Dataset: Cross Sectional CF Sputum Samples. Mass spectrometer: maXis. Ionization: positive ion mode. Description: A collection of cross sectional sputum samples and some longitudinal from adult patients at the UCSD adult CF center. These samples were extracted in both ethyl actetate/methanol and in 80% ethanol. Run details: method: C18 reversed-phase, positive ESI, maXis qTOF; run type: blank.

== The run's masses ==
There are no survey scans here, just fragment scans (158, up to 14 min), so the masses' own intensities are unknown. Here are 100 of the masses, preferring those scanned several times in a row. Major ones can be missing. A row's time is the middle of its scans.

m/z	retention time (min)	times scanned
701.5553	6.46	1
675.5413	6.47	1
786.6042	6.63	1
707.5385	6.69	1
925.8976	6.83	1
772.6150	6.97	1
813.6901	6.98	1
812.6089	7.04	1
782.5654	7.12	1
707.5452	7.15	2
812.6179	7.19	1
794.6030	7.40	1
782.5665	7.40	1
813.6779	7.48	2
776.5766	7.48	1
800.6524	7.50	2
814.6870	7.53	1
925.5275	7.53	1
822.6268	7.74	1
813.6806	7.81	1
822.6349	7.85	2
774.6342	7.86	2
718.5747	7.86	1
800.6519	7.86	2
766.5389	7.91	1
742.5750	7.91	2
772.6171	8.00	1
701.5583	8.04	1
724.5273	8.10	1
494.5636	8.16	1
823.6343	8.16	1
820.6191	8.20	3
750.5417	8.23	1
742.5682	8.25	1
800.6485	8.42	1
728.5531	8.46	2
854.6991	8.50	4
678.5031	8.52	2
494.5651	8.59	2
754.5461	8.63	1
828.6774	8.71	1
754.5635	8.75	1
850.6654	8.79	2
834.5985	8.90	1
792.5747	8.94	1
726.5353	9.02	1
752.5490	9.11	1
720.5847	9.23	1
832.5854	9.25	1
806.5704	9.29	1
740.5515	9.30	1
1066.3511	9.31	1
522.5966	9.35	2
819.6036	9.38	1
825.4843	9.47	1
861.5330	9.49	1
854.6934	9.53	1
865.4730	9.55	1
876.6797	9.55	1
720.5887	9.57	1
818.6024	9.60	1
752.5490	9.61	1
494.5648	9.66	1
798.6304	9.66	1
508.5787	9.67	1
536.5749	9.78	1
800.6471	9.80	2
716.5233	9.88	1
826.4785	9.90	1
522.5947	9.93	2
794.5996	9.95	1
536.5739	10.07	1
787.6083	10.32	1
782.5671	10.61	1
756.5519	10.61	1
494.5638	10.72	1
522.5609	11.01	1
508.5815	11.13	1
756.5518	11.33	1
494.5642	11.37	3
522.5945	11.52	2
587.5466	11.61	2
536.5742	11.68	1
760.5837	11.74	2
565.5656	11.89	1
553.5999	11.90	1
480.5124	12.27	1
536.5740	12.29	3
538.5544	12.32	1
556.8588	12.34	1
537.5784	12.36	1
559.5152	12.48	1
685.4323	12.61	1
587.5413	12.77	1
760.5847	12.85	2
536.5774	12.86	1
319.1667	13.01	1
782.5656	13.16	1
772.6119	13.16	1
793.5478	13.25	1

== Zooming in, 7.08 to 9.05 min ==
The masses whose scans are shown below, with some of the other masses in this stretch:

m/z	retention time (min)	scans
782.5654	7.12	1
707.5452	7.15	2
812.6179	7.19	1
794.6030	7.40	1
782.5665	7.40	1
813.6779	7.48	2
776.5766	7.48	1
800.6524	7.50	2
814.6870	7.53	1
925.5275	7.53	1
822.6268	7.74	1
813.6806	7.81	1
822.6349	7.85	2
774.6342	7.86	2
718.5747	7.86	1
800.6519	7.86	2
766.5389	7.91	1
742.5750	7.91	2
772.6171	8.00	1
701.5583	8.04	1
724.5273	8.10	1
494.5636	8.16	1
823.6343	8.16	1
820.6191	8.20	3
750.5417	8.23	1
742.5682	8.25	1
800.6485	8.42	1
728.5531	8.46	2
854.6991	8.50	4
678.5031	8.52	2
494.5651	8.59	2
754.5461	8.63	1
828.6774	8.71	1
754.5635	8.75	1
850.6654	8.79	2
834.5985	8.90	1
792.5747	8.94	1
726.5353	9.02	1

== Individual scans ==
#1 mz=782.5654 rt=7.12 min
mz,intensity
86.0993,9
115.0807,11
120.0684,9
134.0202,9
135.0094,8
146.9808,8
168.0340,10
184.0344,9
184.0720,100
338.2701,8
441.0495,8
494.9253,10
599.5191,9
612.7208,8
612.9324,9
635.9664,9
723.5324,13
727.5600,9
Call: Likely the lipid PC 36:4 (C44H80NO8P, [M+H]+).
Peak formulas, by exact mass:
- m/z 727.5600 C42H80O7P+ (loss of C2HNO)
- m/z 723.5324 C42H76O7P+ (loss of C2H5NO)
- m/z 338.2701 C20H36NO3+

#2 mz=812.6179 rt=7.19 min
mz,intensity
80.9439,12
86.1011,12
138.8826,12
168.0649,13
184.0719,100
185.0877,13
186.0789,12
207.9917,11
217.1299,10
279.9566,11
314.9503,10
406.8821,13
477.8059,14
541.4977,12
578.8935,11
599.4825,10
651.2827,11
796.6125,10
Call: phosphatidylcholine; PC 38:3; C46H86NO8P; [M+H]+.
Peak formulas, by exact mass:
- m/z 599.4825 C35H68O5P+
- m/z 541.4977 C37H65O2+
- m/z 207.9917 C9H5O4P+•
- m/z 168.0649 C8H10NO3+

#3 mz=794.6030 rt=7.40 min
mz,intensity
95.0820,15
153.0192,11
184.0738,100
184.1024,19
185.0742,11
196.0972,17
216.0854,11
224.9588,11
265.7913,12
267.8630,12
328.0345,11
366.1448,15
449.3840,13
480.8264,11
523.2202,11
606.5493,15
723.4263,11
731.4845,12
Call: Lipid: PC O-38:5 (C46H84NO7P, [M+H]+).
Peak formulas, by exact mass:
- m/z 366.1448 C18H25NO5P+
- m/z 196.0972 C10H14NO3+
- m/z 153.0192 C7H5O4+

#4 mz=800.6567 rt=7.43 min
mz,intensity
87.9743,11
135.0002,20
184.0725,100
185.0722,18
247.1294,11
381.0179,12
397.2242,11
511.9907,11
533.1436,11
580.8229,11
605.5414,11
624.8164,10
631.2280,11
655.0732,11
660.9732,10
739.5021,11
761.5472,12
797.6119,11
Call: Ion formula probably C46H91NO7P+. This scan alone may not settle the call.

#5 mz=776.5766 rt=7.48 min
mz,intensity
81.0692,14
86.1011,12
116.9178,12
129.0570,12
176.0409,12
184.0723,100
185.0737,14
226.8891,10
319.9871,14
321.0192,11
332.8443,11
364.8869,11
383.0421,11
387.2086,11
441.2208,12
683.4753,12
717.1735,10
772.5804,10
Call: Ion formula probably C42H83NO9P+.

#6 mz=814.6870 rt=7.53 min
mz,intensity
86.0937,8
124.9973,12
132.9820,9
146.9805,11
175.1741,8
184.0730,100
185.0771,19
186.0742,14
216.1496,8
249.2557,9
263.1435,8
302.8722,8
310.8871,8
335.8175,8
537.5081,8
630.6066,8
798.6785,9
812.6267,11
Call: A weak lead: SM 42:2;O2, C47H93N2O6P, [M+H]+. The selected precursor is its M+1 isotope peak.

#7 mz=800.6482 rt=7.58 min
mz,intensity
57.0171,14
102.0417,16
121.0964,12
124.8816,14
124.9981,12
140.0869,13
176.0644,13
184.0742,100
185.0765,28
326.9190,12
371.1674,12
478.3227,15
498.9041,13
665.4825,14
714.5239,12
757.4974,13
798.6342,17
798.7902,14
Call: ether phosphatidylcholine; PC O-38:2; C46H90NO7P; [M+H]+.

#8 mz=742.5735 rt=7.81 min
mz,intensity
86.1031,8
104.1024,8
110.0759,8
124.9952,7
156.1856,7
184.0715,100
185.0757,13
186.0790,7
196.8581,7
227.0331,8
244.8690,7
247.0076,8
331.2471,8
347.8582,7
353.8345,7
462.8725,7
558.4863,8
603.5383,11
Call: Lipid: PC O-34:3 (C42H80NO7P, [M+H]+).
Peak formulas, by exact mass:
- m/z 603.5383 C39H71O4+ (loss of C3H10NO3P)
- m/z 558.4863 C36H64NO3+

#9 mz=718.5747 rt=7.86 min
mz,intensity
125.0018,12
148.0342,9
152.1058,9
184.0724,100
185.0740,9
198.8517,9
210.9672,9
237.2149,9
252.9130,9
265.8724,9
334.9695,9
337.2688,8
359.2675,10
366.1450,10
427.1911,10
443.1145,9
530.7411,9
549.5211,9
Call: ether phosphatidylcholine; PC O-32:1; C40H80NO7P; [M+H]+.
Peak formulas, by exact mass:
- m/z 549.5211 C36H69O3+ (loss of C4H12NO4P)
- m/z 152.1058 C9H14NO+

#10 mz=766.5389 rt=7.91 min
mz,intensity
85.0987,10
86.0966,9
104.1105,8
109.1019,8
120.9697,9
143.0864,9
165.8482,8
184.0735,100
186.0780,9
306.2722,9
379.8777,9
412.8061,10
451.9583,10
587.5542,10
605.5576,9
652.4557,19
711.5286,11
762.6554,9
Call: Ion formula probably C43H77NO8P+. Class: Glycerophospholipids.
Peak formulas, by exact mass:
- m/z 711.5286 C41H76O7P+ (loss of C2HNO)
- m/z 143.0864 C11H11+
- m/z 109.1019 C8H13+
- m/z 86.0966 C5H12N+

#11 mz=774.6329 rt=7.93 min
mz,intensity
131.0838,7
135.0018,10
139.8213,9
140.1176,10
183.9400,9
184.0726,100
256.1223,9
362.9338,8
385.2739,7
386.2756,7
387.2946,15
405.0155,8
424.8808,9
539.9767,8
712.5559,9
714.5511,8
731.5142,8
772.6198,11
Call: ether phosphatidylcholine; PC O-36:1; C44H88NO7P; [M+H]+.

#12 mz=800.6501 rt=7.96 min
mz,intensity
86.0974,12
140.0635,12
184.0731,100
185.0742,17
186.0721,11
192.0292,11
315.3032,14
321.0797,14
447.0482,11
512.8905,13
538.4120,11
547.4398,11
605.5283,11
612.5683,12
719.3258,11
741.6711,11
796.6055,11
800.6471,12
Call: Likely the lipid PC O-38:2 (C46H90NO7P, [M+H]+).

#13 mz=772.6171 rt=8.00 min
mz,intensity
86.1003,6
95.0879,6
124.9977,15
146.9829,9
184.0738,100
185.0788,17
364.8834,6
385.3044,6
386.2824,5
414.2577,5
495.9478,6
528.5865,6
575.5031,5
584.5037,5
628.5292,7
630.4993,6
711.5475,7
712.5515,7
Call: Likely the lipid PC O-36:2 (C44H86NO7P, [M+H]+).
Peak formulas, by exact mass:
- m/z 575.5031 C37H67O4+

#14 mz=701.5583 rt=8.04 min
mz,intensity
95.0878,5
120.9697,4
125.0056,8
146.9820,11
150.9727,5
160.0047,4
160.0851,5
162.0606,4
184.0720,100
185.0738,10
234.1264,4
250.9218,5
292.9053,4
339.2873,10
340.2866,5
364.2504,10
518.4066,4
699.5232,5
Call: Likely the lipid SM 34:2;O2 (C39H77N2O6P, [M+H]+).
Peak formulas, by exact mass:
- m/z 339.2873 C21H39O3+

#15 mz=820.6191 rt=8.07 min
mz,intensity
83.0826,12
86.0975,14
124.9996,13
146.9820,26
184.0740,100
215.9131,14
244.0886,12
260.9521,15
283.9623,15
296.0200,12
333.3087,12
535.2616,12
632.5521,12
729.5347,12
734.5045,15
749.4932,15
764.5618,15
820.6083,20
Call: A weak lead: PC O-40:6, C48H86NO7P, [M+H]+.

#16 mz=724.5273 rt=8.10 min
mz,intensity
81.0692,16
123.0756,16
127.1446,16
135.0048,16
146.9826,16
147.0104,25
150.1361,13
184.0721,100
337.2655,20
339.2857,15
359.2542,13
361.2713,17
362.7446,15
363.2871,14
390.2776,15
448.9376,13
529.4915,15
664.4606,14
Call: Ion formula probably C41H75NO7P+.

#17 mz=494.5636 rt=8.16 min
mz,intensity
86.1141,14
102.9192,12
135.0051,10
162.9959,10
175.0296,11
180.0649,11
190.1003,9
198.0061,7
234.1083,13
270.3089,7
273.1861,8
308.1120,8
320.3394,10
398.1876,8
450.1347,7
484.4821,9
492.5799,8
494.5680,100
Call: Ion formula probably C34H72N+. This scan alone may not settle the call.

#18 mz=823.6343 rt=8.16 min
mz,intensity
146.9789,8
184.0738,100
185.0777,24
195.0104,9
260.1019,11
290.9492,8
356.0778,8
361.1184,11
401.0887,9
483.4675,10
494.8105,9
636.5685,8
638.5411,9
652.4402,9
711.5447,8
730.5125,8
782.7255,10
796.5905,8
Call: A weak lead: SM 42:5;O3, C47H87N2O7P, [M+H]+.

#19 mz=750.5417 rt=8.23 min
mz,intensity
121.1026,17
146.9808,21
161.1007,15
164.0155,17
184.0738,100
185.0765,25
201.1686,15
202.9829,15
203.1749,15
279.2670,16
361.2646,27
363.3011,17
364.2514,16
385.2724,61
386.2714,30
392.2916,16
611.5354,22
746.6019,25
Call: Ion formula probably C43H77NO7P+. Class: Glycerophospholipids.
Peak formulas, by exact mass:
- m/z 392.2916 C20H43NO4P+
- m/z 386.2714 C24H36NO3+
- m/z 363.3011 C20H44O3P+
- m/z 279.2670 C19H35O+

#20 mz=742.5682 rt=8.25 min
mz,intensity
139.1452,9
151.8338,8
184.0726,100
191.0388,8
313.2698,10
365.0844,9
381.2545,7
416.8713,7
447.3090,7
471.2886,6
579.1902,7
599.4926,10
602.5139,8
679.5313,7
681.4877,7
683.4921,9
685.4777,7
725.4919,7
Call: A weak lead: PC O-34:3, C42H80NO7P, [M+H]+. This scan alone may not settle the call.
Peak formulas, by exact mass:
- m/z 602.5139 C38H68NO4+
- m/z 471.2886 C25H44O6P+
- m/z 381.2545 C22H38O3P+

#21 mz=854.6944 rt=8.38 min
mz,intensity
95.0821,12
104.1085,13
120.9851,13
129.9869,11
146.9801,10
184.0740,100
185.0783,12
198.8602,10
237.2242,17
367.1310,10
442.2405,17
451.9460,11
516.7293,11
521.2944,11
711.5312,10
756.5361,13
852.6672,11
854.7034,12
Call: Ion formula probably C50H97NO7P+. This scan alone may not settle the call.

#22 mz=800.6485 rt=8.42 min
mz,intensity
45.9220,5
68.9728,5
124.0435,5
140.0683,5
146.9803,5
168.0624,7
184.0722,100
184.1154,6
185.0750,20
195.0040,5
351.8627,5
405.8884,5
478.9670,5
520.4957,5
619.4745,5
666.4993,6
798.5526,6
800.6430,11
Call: Ion formula probably C46H91NO7P+.
Peak formulas, by exact mass:
- m/z 800.6430 C46H91NO7P+ precursor
- m/z 195.0040 C5H8O6P+

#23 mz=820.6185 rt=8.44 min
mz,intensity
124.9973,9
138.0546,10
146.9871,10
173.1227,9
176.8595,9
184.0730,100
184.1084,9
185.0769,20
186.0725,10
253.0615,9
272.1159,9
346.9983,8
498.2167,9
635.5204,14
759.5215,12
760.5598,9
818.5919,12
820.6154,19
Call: Likely formula C48H86NO7P ([M+H]+, ion C48H87NO7P+). Class: Glycerophospholipids.
Peak formulas, by exact mass:
- m/z 820.6154 C48H87NO7P+ precursor
- m/z 760.5598 C45H79NO6P+ (loss of C3H8O)
- m/z 253.0615 C12H14O4P+
- m/z 184.1084 C6H19NO3P+
- m/z 138.0546 C7H8NO2+

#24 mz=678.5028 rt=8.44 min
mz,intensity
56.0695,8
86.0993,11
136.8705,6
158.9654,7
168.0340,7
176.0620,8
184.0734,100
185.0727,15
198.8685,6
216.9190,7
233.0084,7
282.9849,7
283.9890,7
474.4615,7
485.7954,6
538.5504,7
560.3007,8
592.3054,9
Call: [M+H]+ of PC 28:0, C36H72NO8P (rule-based lipid annotation).

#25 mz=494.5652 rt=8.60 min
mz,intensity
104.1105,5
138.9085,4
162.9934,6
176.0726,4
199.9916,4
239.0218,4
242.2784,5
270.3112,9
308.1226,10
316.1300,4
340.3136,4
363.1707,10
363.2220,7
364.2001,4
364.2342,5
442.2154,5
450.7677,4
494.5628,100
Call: Ion formula probably C34H72N+.

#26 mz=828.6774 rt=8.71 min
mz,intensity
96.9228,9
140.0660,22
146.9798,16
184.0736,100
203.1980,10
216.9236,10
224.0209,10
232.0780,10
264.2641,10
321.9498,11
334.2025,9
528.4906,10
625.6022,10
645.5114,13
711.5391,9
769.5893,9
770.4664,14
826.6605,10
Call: A weak lead: PC O-40:2, C48H94NO7P, [M+H]+. This scan alone may not settle the call.
Peak formulas, by exact mass:
- m/z 334.2025 C19H28NO4+

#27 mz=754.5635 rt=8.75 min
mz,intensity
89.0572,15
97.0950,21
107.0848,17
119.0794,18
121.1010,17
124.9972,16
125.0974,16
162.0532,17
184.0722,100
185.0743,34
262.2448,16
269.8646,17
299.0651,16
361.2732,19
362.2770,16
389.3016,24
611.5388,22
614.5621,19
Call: No confident match or formula.

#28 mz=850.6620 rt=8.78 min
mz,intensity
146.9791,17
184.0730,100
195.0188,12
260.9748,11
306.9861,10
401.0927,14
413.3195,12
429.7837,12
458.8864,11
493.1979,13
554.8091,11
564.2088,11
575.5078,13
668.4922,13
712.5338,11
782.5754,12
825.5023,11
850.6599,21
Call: Comes out with scan 26, and the two masses fit one molecule, C48H94NO7P, as [M+H]+ there and [M+Na]+ here. Without that clue: Ion formula probably C50H93NO7P+. This scan alone may not settle the call.

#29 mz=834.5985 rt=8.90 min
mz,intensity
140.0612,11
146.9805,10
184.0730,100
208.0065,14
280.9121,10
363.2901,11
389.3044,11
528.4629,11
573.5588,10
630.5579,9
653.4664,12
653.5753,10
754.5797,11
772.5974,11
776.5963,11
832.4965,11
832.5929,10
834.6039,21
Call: Likely the lipid PC 40:6 (C48H84NO8P, [M+H]+).
Peak formulas, by exact mass:
- m/z 834.6039 C48H85NO8P+ precursor
- m/z 776.5963 C46H83NO6P+ (loss of C2H2O2)
- m/z 772.5974 C47H83NO5P+ (loss of CH2O3)
- m/z 573.5588 C39H73O2+
- m/z 528.4629 C31H62NO5+
- m/z 389.3044 C25H41O3+
- m/z 363.2901 C23H39O3+

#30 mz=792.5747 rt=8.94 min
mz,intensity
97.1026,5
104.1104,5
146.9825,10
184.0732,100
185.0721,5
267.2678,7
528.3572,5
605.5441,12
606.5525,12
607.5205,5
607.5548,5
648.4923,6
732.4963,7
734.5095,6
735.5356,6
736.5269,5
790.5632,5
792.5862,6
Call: A weak lead: PC 34:1;O2, C42H82NO10P, [M+H]+.
Peak formulas, by exact mass:
- m/z 648.4923 C35H71NO7P+ (loss of C7H12O3)
- m/z 607.5205 C38H72O3P+ (loss of C4H11NO7)
- m/z 267.2678 C18H35O+

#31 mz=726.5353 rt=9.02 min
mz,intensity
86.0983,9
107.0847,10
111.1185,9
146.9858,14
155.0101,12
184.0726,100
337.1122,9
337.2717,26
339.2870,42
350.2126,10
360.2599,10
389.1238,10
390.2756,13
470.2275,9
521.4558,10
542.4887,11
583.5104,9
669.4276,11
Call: Formula candidates: C39H78NNaO7P+, score 0.12.

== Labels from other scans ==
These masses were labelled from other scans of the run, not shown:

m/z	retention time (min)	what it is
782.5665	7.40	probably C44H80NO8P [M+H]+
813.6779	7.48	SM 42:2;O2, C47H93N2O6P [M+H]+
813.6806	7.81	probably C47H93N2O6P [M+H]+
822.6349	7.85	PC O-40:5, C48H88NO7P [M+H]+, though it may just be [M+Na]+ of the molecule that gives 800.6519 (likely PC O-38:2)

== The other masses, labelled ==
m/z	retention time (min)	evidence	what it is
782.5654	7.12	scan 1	likely PC 36:4, C44H80NO8P [M+H]+
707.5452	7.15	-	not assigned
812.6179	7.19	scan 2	PC 38:3, C46H86NO8P [M+H]+
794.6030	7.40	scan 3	PC O-38:5, C46H84NO7P [M+H]+
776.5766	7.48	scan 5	tentatively C42H83NO9P+
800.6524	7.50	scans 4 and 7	PC O-38:2, C46H90NO7P [M+H]+
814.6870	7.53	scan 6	perhaps an isotope peak of C47H94N2O6P+
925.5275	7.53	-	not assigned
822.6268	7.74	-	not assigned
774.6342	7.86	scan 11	PC O-36:1, C44H88NO7P [M+H]+
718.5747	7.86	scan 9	PC O-32:1, C40H80NO7P [M+H]+
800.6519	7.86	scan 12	likely PC O-38:2, C46H90NO7P [M+H]+
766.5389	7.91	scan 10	tentatively C43H77NO8P+
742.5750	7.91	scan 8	PC O-34:3, C42H80NO7P [M+H]+
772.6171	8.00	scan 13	likely PC O-36:2, C44H86NO7P [M+H]+
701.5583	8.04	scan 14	likely SM 34:2;O2, C39H77N2O6P [M+H]+
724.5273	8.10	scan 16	tentatively C41H75NO7P+
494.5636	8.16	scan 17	tentatively C34H72N+
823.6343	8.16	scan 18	tentatively SM 42:5;O3, C47H87N2O7P [M+H]+
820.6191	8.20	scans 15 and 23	tentatively PC O-40:6, C48H86NO7P [M+H]+
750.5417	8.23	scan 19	tentatively C43H77NO7P+
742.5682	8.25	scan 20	tentatively PC O-34:3, C42H80NO7P [M+H]+
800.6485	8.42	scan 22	tentatively C46H91NO7P+
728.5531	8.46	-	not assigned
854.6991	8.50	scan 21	tentatively C50H97NO7P+
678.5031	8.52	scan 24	PC 28:0, C36H72NO8P [M+H]+
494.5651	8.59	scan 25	tentatively C34H72N+
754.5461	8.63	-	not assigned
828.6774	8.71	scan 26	tentatively PC O-40:2, C48H94NO7P [M+H]+
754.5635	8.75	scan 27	not assigned
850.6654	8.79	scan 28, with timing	tentatively C50H93NO7P+, though it may just be [M+Na]+ of the molecule that gives 828.6774 (tentatively PC O-40:2)
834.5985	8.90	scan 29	likely PC 40:6, C48H84NO8P [M+H]+
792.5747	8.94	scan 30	tentatively PC 34:1;O2, C42H82NO10P [M+H]+
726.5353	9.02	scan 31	not assigned